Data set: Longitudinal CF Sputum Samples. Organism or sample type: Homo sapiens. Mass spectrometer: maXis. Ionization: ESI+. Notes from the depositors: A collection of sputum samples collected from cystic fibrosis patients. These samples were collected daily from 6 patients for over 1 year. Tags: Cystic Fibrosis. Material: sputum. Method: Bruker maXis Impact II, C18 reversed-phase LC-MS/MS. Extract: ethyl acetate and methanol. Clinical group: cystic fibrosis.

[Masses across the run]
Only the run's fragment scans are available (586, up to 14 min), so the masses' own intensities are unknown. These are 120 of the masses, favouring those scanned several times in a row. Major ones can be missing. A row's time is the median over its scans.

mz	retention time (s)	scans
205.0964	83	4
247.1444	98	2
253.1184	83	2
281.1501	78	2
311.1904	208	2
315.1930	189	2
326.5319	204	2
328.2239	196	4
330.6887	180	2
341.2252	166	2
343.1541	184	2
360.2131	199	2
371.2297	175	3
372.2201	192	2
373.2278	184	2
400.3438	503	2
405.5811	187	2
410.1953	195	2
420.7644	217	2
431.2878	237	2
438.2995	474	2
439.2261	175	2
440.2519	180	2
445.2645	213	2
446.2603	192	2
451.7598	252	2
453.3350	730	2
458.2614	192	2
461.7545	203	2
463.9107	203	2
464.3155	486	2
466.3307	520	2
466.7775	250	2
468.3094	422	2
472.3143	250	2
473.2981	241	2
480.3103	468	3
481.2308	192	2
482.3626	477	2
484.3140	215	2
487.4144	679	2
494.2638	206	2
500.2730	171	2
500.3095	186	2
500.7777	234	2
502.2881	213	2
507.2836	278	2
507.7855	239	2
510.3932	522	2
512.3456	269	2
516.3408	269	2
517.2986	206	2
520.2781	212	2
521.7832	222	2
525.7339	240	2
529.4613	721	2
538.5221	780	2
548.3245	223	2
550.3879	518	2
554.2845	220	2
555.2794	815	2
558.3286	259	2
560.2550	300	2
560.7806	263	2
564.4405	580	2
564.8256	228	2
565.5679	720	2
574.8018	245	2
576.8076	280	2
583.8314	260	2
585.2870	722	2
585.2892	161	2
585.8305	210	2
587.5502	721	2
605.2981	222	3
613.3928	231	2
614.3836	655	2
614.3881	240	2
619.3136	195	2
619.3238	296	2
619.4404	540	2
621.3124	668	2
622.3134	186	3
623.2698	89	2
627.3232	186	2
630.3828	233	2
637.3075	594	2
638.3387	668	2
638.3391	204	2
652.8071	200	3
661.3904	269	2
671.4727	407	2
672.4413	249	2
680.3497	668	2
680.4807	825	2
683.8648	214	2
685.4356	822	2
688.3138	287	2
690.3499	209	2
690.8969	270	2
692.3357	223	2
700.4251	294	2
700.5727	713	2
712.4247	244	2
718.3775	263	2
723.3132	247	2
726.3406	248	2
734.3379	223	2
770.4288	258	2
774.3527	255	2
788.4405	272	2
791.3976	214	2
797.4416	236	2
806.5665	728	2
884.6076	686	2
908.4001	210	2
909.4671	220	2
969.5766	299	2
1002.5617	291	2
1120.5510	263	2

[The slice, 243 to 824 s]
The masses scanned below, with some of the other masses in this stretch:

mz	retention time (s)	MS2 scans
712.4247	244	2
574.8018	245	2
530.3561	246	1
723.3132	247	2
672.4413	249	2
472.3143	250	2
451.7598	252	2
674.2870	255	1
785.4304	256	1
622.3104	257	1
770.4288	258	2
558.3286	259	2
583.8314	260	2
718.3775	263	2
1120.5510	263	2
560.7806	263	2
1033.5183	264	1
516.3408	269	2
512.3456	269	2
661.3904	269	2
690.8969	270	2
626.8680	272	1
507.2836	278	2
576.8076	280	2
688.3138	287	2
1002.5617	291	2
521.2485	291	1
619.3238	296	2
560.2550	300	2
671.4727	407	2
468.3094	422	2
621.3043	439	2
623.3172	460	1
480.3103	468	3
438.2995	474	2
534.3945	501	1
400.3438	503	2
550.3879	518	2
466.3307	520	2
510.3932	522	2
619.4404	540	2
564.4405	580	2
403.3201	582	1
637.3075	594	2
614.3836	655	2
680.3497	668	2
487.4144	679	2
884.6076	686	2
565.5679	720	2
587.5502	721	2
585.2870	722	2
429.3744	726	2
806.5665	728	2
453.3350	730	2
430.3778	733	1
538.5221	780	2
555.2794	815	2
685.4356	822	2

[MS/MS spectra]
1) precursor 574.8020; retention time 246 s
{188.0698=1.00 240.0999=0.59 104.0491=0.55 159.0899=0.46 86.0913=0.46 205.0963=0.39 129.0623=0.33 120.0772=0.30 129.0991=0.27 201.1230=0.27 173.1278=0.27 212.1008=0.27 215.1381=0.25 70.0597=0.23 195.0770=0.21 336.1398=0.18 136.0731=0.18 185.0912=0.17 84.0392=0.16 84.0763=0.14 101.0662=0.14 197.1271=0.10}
Fragments with one fitting formula: 104.0491 C7H6N+.

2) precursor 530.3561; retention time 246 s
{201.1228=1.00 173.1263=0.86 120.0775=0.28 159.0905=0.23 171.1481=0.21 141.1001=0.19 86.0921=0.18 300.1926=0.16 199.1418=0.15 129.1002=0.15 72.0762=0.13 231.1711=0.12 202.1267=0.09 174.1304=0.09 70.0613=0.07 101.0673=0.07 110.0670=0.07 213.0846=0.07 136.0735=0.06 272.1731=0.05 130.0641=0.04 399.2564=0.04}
Ion formula probably C25H48N5O7+.
Peaks: 130.0641: C9H8N+; 159.0905: C10H11N2+; 171.1481: C9H19N2O+; 201.1228: C9H17N2O3+; 231.1711: C11H23N2O3+

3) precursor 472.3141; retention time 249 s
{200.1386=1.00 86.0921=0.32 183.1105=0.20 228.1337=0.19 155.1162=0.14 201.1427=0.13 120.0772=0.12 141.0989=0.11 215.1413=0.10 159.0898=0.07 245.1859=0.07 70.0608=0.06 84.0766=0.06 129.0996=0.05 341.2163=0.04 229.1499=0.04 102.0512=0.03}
Ion C22H42N5O6+, likely [M+H]+ of C22H41N5O6; structure open.
Peaks: 183.1105: C7H13N5O+•; 200.1386: C9H18N3O2+; 228.1337: C10H18N3O3+; 245.1859: C12H25N2O3+; 341.2163: C16H29N4O4+

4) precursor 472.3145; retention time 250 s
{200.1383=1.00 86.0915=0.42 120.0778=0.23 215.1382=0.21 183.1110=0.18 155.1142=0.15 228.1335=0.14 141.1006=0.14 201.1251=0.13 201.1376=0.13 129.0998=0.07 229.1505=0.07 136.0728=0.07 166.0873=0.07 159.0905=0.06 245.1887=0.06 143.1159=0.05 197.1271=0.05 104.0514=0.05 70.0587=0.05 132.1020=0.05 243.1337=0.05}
Ion C22H42N5O6+, likely [M+H]+ of C22H41N5O6; structure open. This scan alone may not settle the call.
Peaks: 132.1020: C6H14NO2+; 159.0905: C10H11N2+; 183.1110: C7H13N5O+•; 200.1383: C9H18N3O2+; 201.1251: C12H15N3+•; 201.1376: C13H17N2+; 228.1335: C10H18N3O3+; 243.1337: C11H19N2O4+; 245.1887: C17H25O+

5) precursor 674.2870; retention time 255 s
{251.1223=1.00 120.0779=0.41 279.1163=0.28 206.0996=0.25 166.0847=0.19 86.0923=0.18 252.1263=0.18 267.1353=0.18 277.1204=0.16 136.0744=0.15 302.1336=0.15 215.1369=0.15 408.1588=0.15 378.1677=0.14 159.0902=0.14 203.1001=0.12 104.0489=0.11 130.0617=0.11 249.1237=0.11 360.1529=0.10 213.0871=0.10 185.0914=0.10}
Ion C32H44N5O9S+, likely [M+H]+ of C32H43N5O9S; structure open. Class: Carboxylic acids and derivatives.
Ranked candidates for C32H43N5O9S [M+H]+: 18% CSCCC(N)C(=O)NC(Cc1ccccc1)C(=O)NC(CCC(=O)O)C(=O)NC(C(=O)NC(Cc1ccccc1)C(=O)O)C(C)O (in silico); 82% other
Peaks: 104.0489: C7H6N+; 130.0617: C4H8N3O2+; 136.0744: C6H8N4+•; 166.0847: C7H10N4O+•; 185.0914: C8H13N2O3+; 206.0996: C12H16NS+; 213.0871: C9H13N2O4+; 249.1237: C13H17N2O3+; 302.1336: C12H20N3O6+; 408.1588: C19H26N3O5S+

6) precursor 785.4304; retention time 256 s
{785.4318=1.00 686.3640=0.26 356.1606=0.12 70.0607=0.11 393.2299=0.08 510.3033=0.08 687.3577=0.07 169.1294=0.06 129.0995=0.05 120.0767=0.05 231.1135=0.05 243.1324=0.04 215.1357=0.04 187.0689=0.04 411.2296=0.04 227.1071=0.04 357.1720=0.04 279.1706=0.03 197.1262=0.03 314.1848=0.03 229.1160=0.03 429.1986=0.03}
Unassigned.

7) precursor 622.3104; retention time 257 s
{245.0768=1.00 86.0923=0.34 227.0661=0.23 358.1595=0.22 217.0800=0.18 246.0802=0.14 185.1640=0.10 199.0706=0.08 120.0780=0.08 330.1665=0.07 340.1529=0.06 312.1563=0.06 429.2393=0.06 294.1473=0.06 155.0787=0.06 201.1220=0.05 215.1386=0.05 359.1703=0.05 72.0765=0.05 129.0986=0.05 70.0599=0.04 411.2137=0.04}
Ion C29H44N5O10+, likely [M+H]+ of C29H43N5O10; structure open.
Ranked candidates for C29H43N5O10 [M+H]+: 13% CCC(C)C(NC(=O)C(CC(=O)O)NC(=O)C(N)CCC(=O)O)C(=O)NC(C(=O)NC(Cc1ccccc1)C(=O)O)C(C)C (in silico); 87% other
Peaks: 185.1640: C10H21N2O+; 199.0706: C8H11N2O4+; 217.0800: C6H11N5O4+•; 227.0661: C9H11N2O5+; 245.0768: C9H13N2O6+; 330.1665: C14H24N3O6+; 340.1529: C20H22NO4+; 358.1595: C15H24N3O7+; 429.2393: C24H33N2O5+

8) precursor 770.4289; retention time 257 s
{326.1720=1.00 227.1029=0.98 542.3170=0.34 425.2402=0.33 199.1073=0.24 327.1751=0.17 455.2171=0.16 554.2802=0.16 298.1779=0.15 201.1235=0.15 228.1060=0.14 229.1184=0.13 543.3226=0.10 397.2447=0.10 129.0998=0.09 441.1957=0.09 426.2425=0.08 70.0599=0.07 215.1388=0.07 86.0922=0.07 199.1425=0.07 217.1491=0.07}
Ion C35H60N7O12+, likely [M+H]+ of C35H59N7O12; structure open.
Peaks: 199.1073: C9H15N2O3+; 201.1235: C9H17N2O3+; 298.1779: C15H20N7+

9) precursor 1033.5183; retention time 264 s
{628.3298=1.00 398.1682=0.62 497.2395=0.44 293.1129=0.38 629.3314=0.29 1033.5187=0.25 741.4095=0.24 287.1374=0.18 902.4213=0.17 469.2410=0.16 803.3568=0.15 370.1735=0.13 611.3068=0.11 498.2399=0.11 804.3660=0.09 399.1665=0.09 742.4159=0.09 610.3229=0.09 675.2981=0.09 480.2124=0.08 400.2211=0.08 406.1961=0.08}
Ion formula probably C47H73N10O16+.
Peaks: 804.3660: C38H54N5O14+; 902.4213: C41H60N9O14+; 1033.5187: precursor

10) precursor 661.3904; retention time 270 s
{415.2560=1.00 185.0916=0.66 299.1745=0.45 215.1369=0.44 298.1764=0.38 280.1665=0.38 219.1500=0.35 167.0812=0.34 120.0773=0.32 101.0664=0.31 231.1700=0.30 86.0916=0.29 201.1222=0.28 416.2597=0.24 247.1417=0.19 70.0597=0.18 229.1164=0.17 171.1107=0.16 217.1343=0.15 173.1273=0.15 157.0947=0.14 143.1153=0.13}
Ion formula probably C33H53N6O8+. This scan alone may not settle the call.
Peaks: 167.0812: C8H11N2O2+; 173.1273: C8H17N2O2+; 185.0916: C8H13N2O3+; 201.1222: C9H17N2O3+; 217.1343: C13H17N2O+; 219.1500: C13H19N2O+; 229.1164: C8H15N5O3+•; 231.1700: C11H23N2O3+; 298.1764: C14H24N3O4+; 299.1745: C18H23N2O2+

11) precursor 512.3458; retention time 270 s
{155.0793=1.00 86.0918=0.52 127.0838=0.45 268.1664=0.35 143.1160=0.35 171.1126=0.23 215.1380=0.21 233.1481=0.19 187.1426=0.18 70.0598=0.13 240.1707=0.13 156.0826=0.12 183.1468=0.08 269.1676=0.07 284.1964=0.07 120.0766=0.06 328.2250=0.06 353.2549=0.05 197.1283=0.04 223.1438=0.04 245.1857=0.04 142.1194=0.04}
Ion C25H46N5O6+, likely [M+H]+ of C25H45N5O6; structure open.
Peaks: 155.0793: C5H9N5O+•; 171.1126: C8H15N2O2+; 197.1283: C10H17N2O2+; 223.1438: C12H19N2O2+; 240.1707: C12H22N3O2+; 284.1964: C14H26N3O3+; 353.2549: C18H33N4O3+

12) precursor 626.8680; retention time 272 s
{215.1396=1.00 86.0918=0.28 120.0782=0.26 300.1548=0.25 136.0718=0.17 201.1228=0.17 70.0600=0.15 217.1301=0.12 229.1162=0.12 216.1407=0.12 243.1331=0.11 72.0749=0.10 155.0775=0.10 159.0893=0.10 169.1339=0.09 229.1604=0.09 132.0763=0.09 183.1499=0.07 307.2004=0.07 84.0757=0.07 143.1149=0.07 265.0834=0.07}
Fragments with one fitting formula: 169.1339 C9H17N2O+.

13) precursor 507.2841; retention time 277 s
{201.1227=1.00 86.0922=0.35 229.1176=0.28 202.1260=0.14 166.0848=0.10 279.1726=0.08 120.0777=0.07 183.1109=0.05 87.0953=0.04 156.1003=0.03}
Tentatively CC(C)CC(NC(=O)C(NC(=O)C(N)CCC(=O)O)C(C)C)C(=O)NC(Cc1ccccc1)C(=O)O or a related isomer (C25H38N4O7, [M+H]+).
Peaks: 166.0848: C7H10N4O+•; 201.1227: C9H17N2O3+; 229.1176: C10H17N2O4+

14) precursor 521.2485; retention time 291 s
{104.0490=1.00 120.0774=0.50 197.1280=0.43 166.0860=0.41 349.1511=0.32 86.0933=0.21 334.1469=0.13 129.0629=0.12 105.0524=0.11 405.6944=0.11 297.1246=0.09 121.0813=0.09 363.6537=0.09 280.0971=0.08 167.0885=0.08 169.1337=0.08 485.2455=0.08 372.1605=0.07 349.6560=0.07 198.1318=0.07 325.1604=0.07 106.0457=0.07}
Fragments with one fitting formula: 169.1337 C9H17N2O+, 104.0490 C7H6N+.

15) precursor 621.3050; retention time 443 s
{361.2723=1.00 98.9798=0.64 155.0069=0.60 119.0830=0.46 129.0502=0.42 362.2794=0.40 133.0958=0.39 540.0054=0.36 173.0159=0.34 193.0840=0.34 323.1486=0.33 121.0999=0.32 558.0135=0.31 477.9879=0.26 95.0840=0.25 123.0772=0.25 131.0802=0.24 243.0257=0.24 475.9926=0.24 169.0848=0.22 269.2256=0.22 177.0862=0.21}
Ion formula probably C34H46NaO9+.

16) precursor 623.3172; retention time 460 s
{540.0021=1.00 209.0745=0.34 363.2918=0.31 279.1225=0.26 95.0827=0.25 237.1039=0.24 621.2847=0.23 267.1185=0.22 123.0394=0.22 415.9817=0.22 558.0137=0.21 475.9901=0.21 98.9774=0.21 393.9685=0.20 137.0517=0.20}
Ion formula probably C27H53NaO12P+. This ion alone may not settle the call.

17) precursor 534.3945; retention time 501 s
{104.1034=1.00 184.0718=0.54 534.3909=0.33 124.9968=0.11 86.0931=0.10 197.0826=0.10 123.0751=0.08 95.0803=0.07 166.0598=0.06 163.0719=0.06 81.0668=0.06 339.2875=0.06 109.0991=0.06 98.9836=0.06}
Ion formula probably C28H57NO6P+. This ion alone may not settle the call. Much of the strong signal is not assigned to this ion.

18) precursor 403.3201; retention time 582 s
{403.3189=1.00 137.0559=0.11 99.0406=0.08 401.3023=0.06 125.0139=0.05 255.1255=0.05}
Ion formula probably C26H43O3+. This scan alone may not settle the call.

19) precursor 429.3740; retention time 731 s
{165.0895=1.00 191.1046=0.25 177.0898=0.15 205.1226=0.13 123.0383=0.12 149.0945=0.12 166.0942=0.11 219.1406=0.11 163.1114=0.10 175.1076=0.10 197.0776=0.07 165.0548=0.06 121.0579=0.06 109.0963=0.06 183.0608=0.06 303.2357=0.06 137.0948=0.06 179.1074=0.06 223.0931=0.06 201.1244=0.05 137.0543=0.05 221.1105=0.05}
Ion formula C29H49O2+; adduct and structure open.

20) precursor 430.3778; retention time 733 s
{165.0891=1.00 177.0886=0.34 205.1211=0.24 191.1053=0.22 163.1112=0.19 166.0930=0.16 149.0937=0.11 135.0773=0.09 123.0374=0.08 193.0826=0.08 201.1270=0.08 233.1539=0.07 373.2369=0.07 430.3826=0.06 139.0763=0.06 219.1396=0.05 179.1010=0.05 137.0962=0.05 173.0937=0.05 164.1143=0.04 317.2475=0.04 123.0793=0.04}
Ion formula C29H49O2+; adduct and structure open. The selected precursor is its M+1 isotope peak.

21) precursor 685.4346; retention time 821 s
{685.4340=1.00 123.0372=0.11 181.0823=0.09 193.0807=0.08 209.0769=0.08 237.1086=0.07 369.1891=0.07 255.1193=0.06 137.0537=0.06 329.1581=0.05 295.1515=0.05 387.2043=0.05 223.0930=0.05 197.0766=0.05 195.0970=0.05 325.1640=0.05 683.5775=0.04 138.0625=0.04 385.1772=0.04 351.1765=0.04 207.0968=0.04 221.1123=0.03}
Ion formula probably C42H63NaO4P+. This ion alone may not settle the call.

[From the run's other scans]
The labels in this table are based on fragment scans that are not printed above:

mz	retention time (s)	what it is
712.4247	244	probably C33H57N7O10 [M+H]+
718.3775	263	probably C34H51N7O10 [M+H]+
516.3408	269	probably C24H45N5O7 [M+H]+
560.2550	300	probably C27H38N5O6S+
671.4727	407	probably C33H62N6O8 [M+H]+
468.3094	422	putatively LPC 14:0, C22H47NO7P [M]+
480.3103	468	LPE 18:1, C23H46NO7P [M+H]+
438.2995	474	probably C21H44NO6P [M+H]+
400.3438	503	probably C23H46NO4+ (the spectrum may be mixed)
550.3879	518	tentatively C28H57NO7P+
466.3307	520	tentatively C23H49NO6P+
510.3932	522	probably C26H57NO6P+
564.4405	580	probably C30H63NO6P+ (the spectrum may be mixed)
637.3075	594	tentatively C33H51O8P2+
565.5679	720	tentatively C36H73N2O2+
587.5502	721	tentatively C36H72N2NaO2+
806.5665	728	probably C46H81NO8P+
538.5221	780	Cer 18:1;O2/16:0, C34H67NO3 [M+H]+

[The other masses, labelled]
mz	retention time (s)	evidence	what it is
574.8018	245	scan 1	unlabelled
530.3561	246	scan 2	tentatively C25H48N5O7+
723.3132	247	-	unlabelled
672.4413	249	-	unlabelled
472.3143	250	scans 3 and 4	probably C22H41N5O6 [M+H]+
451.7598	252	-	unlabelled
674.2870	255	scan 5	probably C32H43N5O9S [M+H]+
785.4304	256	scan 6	unlabelled
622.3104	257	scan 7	probably C29H43N5O10 [M+H]+
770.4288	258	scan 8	probably C35H59N7O12 [M+H]+
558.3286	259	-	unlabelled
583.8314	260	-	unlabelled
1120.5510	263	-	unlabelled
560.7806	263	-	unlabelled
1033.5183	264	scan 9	tentatively C47H73N10O16+
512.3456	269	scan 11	probably C25H45N5O6 [M+H]+
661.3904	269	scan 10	tentatively C33H53N6O8+
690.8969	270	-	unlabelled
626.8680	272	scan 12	unlabelled
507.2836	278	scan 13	tentatively CC(C)CC(NC(=O)C(NC(=O)C(N)CCC(=O)O)C(C)C)C(=O)NC(Cc1ccccc1)C(=O)O or an isomer, C25H38N4O7 [M+H]+
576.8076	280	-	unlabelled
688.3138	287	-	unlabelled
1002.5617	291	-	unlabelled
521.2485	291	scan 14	unlabelled
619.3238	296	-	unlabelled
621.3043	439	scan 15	tentatively C34H46NaO9+
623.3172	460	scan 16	tentatively C27H53NaO12P+
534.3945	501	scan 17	tentatively C28H57NO6P+ (the spectrum may be mixed)
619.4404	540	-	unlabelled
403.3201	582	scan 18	tentatively C26H43O3+
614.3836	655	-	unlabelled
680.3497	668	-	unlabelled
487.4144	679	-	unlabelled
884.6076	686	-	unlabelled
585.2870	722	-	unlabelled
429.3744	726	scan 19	probably C29H49O2+
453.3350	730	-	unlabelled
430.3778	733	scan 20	perhaps an isotope peak of C29H49O2+
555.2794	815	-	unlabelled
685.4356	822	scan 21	tentatively C42H63NaO4P+